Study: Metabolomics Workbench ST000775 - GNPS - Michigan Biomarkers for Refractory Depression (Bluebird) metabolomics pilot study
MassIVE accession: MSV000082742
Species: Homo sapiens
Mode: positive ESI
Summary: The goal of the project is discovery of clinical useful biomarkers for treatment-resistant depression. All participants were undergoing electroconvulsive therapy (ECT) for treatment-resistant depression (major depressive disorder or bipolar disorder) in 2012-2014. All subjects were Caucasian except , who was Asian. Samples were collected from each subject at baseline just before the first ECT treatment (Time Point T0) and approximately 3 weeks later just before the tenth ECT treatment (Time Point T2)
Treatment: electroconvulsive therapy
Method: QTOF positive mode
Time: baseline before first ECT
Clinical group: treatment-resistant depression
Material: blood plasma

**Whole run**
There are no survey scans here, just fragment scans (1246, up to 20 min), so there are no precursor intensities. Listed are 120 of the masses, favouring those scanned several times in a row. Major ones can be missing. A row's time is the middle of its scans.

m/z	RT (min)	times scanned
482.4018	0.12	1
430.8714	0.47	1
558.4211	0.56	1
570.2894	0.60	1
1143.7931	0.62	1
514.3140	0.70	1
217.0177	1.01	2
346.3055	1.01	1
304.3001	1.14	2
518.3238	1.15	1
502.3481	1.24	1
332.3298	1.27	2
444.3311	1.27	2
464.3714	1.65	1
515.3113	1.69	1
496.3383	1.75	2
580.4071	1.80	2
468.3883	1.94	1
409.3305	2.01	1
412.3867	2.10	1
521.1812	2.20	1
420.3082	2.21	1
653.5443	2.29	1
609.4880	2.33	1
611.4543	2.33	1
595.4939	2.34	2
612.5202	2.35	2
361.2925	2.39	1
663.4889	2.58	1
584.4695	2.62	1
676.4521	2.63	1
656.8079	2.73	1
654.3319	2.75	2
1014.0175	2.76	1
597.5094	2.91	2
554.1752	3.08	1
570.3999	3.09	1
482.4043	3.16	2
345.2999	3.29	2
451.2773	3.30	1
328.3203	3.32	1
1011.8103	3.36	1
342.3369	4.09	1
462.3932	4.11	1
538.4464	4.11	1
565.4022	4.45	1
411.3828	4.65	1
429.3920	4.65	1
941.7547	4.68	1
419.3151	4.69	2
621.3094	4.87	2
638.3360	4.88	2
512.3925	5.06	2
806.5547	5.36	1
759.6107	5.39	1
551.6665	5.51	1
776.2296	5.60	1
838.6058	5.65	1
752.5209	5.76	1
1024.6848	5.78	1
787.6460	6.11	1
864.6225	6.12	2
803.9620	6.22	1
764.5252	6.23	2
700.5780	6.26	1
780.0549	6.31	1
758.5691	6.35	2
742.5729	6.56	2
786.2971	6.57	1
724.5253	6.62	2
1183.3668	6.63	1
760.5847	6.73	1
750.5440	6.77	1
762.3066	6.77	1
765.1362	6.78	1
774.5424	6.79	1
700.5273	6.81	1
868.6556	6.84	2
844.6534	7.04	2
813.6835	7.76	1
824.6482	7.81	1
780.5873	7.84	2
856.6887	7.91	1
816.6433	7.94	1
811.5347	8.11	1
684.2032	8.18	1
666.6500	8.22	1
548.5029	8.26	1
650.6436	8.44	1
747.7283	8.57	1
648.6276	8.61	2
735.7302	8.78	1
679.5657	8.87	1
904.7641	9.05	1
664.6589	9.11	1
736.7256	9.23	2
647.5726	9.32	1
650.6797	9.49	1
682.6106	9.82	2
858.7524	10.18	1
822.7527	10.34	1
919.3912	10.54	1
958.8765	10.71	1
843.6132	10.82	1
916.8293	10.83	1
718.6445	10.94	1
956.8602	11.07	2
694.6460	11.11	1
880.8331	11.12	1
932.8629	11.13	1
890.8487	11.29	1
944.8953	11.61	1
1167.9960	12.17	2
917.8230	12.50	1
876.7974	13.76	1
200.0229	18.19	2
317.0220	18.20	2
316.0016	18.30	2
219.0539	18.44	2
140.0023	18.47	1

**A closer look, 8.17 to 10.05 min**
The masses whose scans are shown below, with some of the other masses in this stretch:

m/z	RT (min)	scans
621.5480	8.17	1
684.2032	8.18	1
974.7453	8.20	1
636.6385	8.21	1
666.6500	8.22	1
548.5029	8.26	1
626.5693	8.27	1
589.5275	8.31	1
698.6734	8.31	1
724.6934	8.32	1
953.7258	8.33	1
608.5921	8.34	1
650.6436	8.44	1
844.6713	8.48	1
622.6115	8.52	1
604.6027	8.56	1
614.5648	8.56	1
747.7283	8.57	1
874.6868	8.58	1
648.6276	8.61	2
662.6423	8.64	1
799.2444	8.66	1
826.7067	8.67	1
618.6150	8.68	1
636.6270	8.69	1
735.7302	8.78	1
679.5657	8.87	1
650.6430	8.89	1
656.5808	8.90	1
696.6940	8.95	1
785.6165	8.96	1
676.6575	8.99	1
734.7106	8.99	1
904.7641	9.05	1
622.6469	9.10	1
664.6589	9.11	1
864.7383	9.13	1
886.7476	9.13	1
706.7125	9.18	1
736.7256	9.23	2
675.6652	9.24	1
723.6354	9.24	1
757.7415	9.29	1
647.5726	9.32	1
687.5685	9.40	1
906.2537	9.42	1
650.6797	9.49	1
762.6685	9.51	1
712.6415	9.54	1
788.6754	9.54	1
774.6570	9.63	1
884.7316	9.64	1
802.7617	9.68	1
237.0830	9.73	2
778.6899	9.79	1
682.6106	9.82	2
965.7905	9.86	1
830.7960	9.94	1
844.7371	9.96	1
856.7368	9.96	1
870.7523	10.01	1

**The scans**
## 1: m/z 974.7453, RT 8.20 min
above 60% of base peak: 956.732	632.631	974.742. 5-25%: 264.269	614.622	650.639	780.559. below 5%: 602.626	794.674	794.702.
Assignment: Level 3: C54H103NO13 | [M+H]+ | Hex2Cer 18:1;O2/24:0 or isomer. Double-bond positions are not determined.
Peak formulas, by exact mass:
- 264.269 C18H34N+
- 602.626 C41H80NO+
- 614.622 C42H80NO+
- 632.631 C42H82NO2+
- 974.742 C54H104NO13+ precursor

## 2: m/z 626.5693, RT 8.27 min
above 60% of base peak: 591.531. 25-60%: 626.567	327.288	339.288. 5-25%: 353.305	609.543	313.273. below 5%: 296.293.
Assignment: The fragments point to diacylglycerol: DG 17:0_18:1, C38H72O5, [M+NH4]+.
Peak formulas, by exact mass:
- 313.273 C19H37O3+
- 327.288 C20H39O3+
- 339.288 C21H39O3+
- 353.305 C22H41O3+
- 591.531 C38H71O4+
- 609.543 C38H73O5+
- 626.567 C38H76NO5+ precursor

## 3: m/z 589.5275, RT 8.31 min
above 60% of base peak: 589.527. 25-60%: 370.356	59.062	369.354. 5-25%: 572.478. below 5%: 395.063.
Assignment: Ion formula C37H69N2O3+; adduct and structure open. This ion alone may not settle the call.
Peak formulas, by exact mass:
- 59.062 C2H7N2+
- 369.354 C27H45+
- 589.527 C37H69N2O3+ precursor

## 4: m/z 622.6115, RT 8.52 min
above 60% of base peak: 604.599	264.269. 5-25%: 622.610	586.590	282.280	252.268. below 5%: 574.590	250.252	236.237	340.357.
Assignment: [M+H]+ of Cer 18:1;O2/22:0, C40H79NO3 (rule-based lipid annotation). Double-bond positions are not determined.
Peak formulas, by exact mass:
- 252.268 C17H34N+
- 264.269 C18H34N+
- 282.280 C18H36NO+
- 574.590 C39H76NO+
- 586.590 C40H76NO+
- 622.610 C40H80NO3+ precursor

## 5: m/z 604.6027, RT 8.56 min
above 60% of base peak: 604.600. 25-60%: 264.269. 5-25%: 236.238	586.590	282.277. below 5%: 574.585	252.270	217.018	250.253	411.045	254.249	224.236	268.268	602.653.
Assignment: Comes out with scan 4, and together they fit one molecule, C40H79NO3, as [M+H]+ there and [M+H-H2O]+ here. That would make the ion C40H78NO2+.
Peak formulas, by exact mass:
- 236.238 C16H30N+
- 250.253 C17H32N+
- 252.270 C17H34N+
- 264.269 C18H34N+
- 586.590 C40H76NO+
- 604.600 C40H78NO2+ precursor

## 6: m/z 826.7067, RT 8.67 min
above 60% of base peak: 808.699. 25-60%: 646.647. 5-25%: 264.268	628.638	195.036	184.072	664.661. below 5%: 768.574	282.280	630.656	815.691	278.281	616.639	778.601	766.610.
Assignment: Likely formula C49H95NO8 ([M+H]+, ion C49H96NO8+).
Peak formulas, by exact mass:
- 264.268 C18H34N+
- 628.638 C43H82NO+
- 646.647 C43H84NO2+
- 664.661 C43H86NO3+
- 808.699 C49H94NO7+

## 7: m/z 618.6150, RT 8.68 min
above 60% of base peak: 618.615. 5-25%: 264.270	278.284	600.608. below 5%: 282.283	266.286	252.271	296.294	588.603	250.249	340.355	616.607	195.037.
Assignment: Ion formula C41H80NO2+; adduct and structure open.
Peak formulas, by exact mass:
- 252.271 C17H34N+
- 264.270 C18H34N+
- 266.286 C18H36N+
- 278.284 C19H36N+
- 296.294 C19H38NO+
- 600.608 C41H78NO+
- 618.615 C41H80NO2+ precursor

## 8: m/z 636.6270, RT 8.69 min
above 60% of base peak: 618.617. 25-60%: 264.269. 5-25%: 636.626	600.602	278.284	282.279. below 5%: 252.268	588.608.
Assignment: Fragments are those of a ceramide. Mass fits Cer 41:1;O2, C41H81NO3, as [M+H]+. Sum composition; the individual chains are not resolved.
Peak formulas, by exact mass:
- 264.269 C18H34N+
- 278.284 C19H36N+
- 282.279 C18H36NO+
- 618.617 C41H80NO2+
- 636.626 C41H82NO3+ precursor

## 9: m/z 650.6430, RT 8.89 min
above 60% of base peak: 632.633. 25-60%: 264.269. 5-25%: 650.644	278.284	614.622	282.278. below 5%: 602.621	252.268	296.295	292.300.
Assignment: [M+H]+ of Cer 42:1;O2, C42H83NO3 (rule-based lipid annotation).
Peak formulas, by exact mass:
- 264.269 C18H34N+
- 278.284 C19H36N+
- 282.278 C18H36NO+
- 614.622 C42H80NO+
- 632.633 C42H82NO2+
- 650.644 C42H84NO3+ precursor

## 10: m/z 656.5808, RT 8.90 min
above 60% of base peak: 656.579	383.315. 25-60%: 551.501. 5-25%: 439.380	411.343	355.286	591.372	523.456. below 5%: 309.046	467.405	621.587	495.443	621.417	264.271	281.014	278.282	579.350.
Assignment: Likely formula C39H74O6 ([M+NH4]+, ion C39H78NO6+). Class: Glycerolipids.
Peak formulas, by exact mass:
- 355.286 C21H39O4+
- 383.315 C23H43O4+
- 439.380 C27H51O4+
- 551.501 C35H67O4+
- 656.579 C39H78NO6+ precursor

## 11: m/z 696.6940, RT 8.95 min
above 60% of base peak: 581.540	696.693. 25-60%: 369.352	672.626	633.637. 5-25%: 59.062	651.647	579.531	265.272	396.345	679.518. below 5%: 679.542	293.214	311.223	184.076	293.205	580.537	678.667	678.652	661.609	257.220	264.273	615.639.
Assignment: Reads as inorganic or metal-containing ion.

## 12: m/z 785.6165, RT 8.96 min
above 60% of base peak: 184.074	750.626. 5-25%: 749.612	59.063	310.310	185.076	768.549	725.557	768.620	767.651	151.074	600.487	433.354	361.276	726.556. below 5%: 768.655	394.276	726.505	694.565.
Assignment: A weak lead: SM 39:3;O3, C44H85N2O7P, [M+H]+.

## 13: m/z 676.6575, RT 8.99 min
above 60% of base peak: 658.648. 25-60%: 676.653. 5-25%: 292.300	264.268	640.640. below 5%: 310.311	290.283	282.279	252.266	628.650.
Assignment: Ion formula C44H86NO3+; adduct and structure open. Class: Sphingolipids.
Peak formulas, by exact mass:
- 264.268 C18H34N+
- 292.300 C20H38N+
- 640.640 C44H82NO+
- 658.648 C44H84NO2+

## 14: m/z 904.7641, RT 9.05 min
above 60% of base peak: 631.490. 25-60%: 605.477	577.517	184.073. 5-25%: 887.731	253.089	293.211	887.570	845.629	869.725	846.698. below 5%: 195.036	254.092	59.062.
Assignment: [M+NH4]+ of C55H98O8. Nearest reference: TG 52:4;O2; the fit is partial.
Peak formulas, by exact mass:
- 293.211 C18H29O3+
- 577.517 C37H69O4+
- 605.477 C37H65O6+
- 631.490 C39H67O6+
- 887.731 C55H99O8+

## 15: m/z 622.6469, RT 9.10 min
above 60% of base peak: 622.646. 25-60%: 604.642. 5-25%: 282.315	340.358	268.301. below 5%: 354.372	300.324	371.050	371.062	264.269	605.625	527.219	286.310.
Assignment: Likely formula C41H83NO2 ([M+H]+, ion C41H84NO2+).
Possible structures for C41H83NO2 [M+H]+ (probability):
- CCCCCCCCCCCCCCCCCCCCCCC(=O)NC(C)C(O)CCCCCCCCCCCCCCC (in silico) (11%)
- something else (89%)
Peak formulas, by exact mass:
- 264.269 C18H34N+
- 268.301 C18H38N+
- 282.315 C19H40N+
- 340.358 C22H46NO+
- 354.372 C23H48NO+
- 604.642 C41H82NO+
- 605.625 C41H81O2+
- 622.646 C41H84NO2+ precursor

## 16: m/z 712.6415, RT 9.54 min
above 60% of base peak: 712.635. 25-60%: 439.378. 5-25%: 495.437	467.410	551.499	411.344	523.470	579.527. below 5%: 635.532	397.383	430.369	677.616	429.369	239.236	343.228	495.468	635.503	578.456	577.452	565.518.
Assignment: Formula only (level 4): ion C43H86NO6+; adduct uncertain.
Peak formulas, by exact mass:
- 239.236 C16H31O+
- 439.378 C27H51O4+
- 467.410 C29H55O4+
- 523.470 C33H63O4+

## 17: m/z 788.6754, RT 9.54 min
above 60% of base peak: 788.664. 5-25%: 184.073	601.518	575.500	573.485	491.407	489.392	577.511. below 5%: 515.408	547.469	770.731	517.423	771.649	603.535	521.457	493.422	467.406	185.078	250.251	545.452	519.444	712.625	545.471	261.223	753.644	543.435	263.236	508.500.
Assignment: Precursor ion composition C49H90NO6+; no structure assigned.
Peak formulas, by exact mass:
- 261.223 C18H29O+
- 263.236 C18H31O+
- 489.392 C31H53O4+
- 491.407 C31H55O4+
- 515.408 C33H55O4+
- 517.423 C33H57O4+
- 519.444 C33H59O4+
- 521.457 C33H61O4+
- 547.469 C35H63O4+
- 573.485 C37H65O4+
- 577.511 C36H67NO4+•
- 601.518 C39H69O4+
- 603.535 C39H71O4+
- 712.625 C46H82NO4+
- 753.644 C49H85O5+
- 771.649 C49H87O6+

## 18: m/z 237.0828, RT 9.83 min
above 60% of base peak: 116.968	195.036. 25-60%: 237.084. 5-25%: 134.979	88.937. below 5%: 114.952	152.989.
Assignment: Reads as inorganic or metal-containing ion.

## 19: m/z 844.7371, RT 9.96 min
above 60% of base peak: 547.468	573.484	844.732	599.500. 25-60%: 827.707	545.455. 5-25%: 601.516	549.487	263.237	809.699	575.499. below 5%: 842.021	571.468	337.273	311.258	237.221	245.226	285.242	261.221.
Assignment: Precursor ion composition C53H98NO6+; no structure assigned.
Peak formulas, by exact mass:
- 263.237 C18H31O+
- 545.455 C35H61O4+
- 549.487 C35H65O4+
- 601.516 C39H69O4+
- 809.699 C53H93O5+
- 844.732 C53H98NO6+ precursor

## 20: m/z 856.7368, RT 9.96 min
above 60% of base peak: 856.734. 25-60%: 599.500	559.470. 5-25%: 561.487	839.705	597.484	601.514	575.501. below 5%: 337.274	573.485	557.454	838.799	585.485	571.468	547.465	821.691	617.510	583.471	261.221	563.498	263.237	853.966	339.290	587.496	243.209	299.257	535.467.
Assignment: Ion formula C54H98NO6+; adduct and structure open.
Peak formulas, by exact mass:
- 261.221 C18H29O+
- 337.274 C21H37O3+
- 557.454 C36H61O4+
- 559.470 C36H63O4+
- 561.487 C36H65O4+
- 573.485 C37H65O4+
- 575.501 C37H67O4+
- 583.471 C38H63O4+
- 585.485 C38H65O4+
- 599.500 C39H67O4+
- 856.734 C54H98NO6+ precursor

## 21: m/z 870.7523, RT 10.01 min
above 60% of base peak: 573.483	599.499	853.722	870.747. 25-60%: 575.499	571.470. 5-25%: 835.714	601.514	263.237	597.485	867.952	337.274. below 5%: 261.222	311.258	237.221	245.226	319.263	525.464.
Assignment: Precursor ion composition C55H100NO6+; no structure assigned.
Peak formulas, by exact mass:
- 261.222 C18H29O+
- 263.237 C18H31O+
- 311.258 C19H35O3+
- 337.274 C21H37O3+
- 571.470 C37H63O4+
- 597.485 C39H65O4+
- 835.714 C55H95O5+
- 870.747 C55H100NO6+ precursor

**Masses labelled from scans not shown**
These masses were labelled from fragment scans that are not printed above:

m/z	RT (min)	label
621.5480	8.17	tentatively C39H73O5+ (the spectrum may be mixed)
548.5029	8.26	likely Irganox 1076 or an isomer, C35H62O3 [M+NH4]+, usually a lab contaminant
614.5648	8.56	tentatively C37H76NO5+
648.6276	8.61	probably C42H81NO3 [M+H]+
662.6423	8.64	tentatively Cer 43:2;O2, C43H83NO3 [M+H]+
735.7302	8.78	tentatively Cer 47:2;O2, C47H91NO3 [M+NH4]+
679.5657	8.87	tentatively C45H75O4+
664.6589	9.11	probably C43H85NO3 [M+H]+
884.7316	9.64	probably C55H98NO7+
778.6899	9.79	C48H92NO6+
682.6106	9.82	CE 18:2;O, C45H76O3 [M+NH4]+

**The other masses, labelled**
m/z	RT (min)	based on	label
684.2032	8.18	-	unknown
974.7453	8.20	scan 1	tentatively Hex2Cer 18:1;O2/24:0 or an isomer, C54H103NO13 [M+H]+
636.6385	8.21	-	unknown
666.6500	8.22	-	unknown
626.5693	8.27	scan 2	DG 17:0_18:1, C38H72O5 [M+NH4]+
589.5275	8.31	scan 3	probably C37H69N2O3+
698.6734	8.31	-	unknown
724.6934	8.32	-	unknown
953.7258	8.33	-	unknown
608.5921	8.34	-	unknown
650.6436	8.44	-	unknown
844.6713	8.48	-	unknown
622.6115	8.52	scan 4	Cer 18:1;O2/22:0, C40H79NO3 [M+H]+
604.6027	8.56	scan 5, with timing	probably [M+H-H2O]+ of the molecule that gives 622.6115 (Cer 18:1;O2/22:0)
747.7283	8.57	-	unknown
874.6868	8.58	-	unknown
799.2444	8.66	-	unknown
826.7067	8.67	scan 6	probably C49H95NO8 [M+H]+
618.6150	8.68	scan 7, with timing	probably [M+H-H2O]+ of the molecule that gives 636.6270 (Cer 41:1;O2)
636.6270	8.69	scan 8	Cer 41:1;O2, C41H81NO3 [M+H]+
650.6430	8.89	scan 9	Cer 42:1;O2, C42H83NO3 [M+H]+
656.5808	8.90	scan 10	probably C39H74O6 [M+NH4]+
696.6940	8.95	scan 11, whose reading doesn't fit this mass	unknown
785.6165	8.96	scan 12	tentatively SM 39:3;O3, C44H85N2O7P [M+H]+
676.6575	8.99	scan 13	C44H86NO3+
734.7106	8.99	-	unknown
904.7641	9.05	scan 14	tentatively TG 52:4;O2 or an isomer, C55H98O8 [M+NH4]+
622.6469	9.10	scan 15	probably C41H83NO2 [M+H]+
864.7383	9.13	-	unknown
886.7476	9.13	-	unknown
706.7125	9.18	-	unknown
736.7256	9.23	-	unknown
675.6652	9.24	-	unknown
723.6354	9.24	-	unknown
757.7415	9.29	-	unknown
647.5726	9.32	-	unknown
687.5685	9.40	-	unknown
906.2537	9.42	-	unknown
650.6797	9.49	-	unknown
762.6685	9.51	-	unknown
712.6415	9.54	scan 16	C43H86NO6+
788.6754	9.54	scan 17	C49H90NO6+
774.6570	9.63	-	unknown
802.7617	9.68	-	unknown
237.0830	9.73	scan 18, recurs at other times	probably an inorganic or metal-containing ion (perhaps background, or a peak's tail)
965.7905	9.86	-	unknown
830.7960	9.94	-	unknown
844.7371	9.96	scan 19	C53H98NO6+
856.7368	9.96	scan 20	C54H98NO6+
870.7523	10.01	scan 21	C55H100NO6+

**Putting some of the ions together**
- At 8.52 min, 2 masses probably come from one molecule, Cer 18:1;O2/22:0 (C40H79NO3): 622.6115 [M+H]+ and 604.6027 [M+H-H2O]+.
- At 8.69 min, 2 masses probably come from one molecule, Cer 41:1;O2 (C41H81NO3): 636.6270 [M+H]+ and 618.6150 [M+H-H2O]+.